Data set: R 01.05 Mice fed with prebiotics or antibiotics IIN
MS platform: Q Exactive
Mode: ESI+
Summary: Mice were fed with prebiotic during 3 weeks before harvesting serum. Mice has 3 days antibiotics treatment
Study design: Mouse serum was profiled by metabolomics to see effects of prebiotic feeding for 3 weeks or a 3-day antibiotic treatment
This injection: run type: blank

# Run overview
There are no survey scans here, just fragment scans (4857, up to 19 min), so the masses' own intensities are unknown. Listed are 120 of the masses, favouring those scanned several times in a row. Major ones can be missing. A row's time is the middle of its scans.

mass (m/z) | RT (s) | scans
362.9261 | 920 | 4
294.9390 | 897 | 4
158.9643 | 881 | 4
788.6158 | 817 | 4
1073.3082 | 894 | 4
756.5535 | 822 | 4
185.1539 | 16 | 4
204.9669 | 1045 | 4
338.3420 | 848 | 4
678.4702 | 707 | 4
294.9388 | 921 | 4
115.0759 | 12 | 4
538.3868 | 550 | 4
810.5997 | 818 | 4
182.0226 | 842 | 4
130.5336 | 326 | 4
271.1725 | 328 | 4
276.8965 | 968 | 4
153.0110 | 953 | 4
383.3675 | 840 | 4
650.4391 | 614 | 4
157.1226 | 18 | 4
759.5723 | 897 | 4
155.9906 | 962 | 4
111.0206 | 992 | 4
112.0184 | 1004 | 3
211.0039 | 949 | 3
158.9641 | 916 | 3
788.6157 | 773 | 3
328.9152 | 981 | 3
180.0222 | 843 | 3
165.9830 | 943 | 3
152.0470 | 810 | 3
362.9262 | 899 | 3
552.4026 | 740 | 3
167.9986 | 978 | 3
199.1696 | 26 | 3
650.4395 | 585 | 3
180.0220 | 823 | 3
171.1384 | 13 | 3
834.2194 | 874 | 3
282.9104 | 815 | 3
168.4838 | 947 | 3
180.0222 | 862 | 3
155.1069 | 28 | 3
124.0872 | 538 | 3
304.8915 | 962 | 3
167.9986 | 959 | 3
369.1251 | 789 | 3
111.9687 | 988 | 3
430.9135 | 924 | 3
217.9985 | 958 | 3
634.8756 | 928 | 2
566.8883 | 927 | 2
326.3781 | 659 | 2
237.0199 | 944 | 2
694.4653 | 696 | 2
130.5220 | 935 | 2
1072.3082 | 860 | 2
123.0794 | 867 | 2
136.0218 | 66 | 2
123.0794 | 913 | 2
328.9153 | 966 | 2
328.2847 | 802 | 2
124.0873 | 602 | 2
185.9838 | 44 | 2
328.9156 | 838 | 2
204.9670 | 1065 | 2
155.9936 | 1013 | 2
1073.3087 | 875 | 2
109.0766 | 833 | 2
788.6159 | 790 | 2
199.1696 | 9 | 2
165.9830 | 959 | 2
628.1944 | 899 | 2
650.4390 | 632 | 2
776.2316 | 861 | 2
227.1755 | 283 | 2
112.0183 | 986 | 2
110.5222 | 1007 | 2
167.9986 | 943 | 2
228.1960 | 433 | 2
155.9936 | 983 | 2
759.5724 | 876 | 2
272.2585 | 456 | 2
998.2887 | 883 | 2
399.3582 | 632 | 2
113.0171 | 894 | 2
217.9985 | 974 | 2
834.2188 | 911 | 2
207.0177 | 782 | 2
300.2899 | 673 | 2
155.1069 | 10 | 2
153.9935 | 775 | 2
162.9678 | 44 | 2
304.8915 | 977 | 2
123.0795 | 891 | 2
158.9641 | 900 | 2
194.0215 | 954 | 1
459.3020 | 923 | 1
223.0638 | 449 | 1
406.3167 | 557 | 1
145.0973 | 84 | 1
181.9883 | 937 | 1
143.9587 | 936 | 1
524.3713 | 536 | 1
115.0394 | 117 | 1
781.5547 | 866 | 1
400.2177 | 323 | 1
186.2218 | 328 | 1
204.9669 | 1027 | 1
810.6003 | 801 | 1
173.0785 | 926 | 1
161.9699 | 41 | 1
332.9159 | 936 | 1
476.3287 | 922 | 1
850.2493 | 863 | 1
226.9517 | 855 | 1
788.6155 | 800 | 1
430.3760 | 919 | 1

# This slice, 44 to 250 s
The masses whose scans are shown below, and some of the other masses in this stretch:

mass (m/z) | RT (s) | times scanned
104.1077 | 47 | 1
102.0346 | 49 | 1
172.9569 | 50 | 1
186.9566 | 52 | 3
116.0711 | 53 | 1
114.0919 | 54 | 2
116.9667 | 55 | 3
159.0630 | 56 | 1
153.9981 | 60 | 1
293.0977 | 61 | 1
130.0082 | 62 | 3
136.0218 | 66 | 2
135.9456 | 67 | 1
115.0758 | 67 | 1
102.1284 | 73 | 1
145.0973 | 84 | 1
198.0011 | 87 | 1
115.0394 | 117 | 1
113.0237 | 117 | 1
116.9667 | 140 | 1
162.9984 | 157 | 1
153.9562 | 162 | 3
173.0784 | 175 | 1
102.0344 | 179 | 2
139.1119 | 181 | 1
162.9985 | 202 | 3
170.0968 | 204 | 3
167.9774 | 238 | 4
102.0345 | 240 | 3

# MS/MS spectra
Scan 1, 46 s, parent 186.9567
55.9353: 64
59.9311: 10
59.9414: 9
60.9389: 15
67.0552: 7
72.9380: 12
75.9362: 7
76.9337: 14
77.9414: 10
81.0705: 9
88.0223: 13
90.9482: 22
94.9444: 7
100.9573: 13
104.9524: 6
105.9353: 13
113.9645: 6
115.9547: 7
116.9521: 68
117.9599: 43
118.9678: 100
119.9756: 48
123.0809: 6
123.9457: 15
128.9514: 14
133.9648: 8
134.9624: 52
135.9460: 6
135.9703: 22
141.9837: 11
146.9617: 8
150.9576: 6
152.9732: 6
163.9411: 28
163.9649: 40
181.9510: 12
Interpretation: Likely inorganic or metal-containing ion. (p = 0.80)

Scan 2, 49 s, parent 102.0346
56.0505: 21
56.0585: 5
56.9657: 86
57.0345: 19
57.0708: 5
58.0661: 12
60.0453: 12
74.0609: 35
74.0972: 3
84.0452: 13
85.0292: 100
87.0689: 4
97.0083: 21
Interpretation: Unassigned.

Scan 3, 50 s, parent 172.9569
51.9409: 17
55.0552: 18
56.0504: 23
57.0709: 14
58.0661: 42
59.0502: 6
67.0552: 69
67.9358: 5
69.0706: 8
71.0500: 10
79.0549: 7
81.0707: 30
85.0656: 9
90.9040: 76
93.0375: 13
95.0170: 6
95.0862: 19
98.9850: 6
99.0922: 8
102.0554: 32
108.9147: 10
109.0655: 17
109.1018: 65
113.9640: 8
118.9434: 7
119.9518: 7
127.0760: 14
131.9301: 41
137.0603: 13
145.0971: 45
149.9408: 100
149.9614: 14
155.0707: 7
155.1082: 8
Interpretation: No confident match or formula.

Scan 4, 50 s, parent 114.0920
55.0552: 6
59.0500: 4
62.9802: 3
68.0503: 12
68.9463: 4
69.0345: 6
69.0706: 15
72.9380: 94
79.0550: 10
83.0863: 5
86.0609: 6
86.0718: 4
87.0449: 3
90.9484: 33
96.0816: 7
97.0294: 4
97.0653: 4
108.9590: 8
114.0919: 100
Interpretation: Ion C6H12NO+, likely [M+H]+ of C6H11NO; structure open.

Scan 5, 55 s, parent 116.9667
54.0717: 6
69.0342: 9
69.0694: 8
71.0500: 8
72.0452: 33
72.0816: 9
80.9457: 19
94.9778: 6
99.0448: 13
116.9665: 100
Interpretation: Mass differences fit 2 H2O to 80.9457.

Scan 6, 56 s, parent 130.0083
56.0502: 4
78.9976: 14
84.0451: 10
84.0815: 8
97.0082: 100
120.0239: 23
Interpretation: Probably not a sample metabolite as such: aluminium adduct ion, AlC3H5NO3+. (p = 0.52)

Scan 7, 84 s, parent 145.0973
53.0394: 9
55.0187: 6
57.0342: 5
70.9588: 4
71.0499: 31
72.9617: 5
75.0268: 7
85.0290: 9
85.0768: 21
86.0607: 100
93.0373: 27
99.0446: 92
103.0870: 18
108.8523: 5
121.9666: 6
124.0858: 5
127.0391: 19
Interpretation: Composition C6H13N2O2+; not identified further. (p = 1.00).
Peaks:
- 53.0394 C4H5+ loss of C2H8N2O2
- 55.0187 C3H3O+ loss of C3H10N2O
- 57.0342 C3H5O+ loss of C3H8N2O
- 71.0499 C4H7O+ loss of C2H6N2O
- 85.0290 C4H5O2+ loss of C2H8N2
- 85.0768 C4H9N2+ loss of C2H4O2
- 86.0607 C4H8NO+ loss of C2H5NO
- 99.0446 C5H7O2+ loss of CH6N2
- 103.0870 C4H11N2O+ loss of C2H2O

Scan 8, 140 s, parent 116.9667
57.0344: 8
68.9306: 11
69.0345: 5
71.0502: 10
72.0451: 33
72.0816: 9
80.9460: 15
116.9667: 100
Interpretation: Mass differences fit 2 H2O to 80.9460.

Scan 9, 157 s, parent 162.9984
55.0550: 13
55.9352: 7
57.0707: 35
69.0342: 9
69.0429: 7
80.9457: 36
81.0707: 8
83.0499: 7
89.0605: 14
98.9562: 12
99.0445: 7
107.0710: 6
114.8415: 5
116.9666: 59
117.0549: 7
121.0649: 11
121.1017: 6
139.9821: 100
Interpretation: Likely inorganic or metal-containing ion. (p = 0.80)

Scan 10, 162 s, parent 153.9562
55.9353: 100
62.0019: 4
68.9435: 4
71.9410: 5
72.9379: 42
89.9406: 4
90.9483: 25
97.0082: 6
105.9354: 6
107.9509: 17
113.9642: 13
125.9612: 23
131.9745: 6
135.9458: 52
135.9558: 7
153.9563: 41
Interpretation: Likely inorganic or metal-containing ion. (p = 0.80)

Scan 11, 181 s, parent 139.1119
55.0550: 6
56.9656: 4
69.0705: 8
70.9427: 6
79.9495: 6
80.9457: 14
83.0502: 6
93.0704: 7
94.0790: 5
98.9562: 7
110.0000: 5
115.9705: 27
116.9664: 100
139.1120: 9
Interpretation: Tentative composition C9H15O+. This spectrum alone may not be enough to confirm it. Some main peaks are unassigned, so the spectrum may be mixed.

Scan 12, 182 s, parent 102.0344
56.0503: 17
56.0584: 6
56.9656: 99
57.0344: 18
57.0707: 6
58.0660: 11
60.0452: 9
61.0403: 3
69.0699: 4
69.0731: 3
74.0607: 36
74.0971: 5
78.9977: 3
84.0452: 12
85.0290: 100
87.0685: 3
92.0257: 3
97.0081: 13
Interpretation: No annotation.

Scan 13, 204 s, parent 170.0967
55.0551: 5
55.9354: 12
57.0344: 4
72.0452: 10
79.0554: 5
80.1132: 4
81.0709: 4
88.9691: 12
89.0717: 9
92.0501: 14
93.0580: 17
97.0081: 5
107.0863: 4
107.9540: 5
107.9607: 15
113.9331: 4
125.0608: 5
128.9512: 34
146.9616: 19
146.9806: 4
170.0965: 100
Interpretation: Tentative composition C12H12N+.

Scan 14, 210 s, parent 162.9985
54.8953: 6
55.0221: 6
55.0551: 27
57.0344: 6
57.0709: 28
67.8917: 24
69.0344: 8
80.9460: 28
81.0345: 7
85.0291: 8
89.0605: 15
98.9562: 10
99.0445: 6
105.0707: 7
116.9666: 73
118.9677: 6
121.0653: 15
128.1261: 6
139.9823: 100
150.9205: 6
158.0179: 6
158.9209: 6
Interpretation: Likely inorganic or metal-containing ion. (p = 0.80)

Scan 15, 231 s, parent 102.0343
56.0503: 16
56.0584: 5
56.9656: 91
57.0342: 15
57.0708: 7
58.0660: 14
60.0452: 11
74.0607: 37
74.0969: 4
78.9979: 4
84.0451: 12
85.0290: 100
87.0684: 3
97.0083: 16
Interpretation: Unassigned.

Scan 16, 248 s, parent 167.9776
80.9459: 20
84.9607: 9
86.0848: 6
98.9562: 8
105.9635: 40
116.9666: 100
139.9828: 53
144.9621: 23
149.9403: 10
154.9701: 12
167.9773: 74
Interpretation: Likely inorganic or metal-containing ion. (p = 0.80)

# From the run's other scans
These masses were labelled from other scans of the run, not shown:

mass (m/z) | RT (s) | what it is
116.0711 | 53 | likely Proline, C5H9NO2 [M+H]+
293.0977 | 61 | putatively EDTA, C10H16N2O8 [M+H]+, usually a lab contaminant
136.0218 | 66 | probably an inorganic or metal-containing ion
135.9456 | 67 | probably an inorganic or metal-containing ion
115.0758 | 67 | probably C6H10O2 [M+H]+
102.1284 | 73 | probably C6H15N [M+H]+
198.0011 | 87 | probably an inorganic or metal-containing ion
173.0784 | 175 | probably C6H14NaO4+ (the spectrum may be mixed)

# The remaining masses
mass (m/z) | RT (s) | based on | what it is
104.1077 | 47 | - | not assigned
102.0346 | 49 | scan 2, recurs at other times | not assigned (perhaps background, or a peak's tail)
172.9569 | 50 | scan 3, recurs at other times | not assigned (perhaps background, or a peak's tail)
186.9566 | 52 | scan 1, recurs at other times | probably an inorganic or metal-containing ion (perhaps background, or a peak's tail)
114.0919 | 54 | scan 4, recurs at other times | probably C6H11NO [M+H]+ (perhaps background, or a peak's tail)
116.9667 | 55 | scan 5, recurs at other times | not assigned (perhaps background, or a peak's tail)
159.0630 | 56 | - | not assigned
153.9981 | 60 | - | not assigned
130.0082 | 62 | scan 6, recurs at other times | probably an aluminium adduct ion (perhaps background, or a peak's tail)
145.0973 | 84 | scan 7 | C6H13N2O2+
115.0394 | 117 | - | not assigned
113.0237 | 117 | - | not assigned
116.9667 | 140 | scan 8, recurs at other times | not assigned (perhaps background, or a peak's tail)
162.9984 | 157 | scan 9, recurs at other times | probably an inorganic or metal-containing ion (perhaps background, or a peak's tail)
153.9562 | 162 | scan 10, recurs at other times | probably an inorganic or metal-containing ion (perhaps background, or a peak's tail)
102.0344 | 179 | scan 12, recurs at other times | not assigned (perhaps background, or a peak's tail)
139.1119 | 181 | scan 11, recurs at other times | tentatively C9H15O+ (the spectrum may be mixed) (perhaps background, or a peak's tail)
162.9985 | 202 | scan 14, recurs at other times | probably an inorganic or metal-containing ion (perhaps background, or a peak's tail)
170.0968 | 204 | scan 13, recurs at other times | tentatively C12H12N+ (perhaps background, or a peak's tail)
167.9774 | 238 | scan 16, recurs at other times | probably an inorganic or metal-containing ion (perhaps background, or a peak's tail)
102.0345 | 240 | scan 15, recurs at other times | not assigned (perhaps background, or a peak's tail)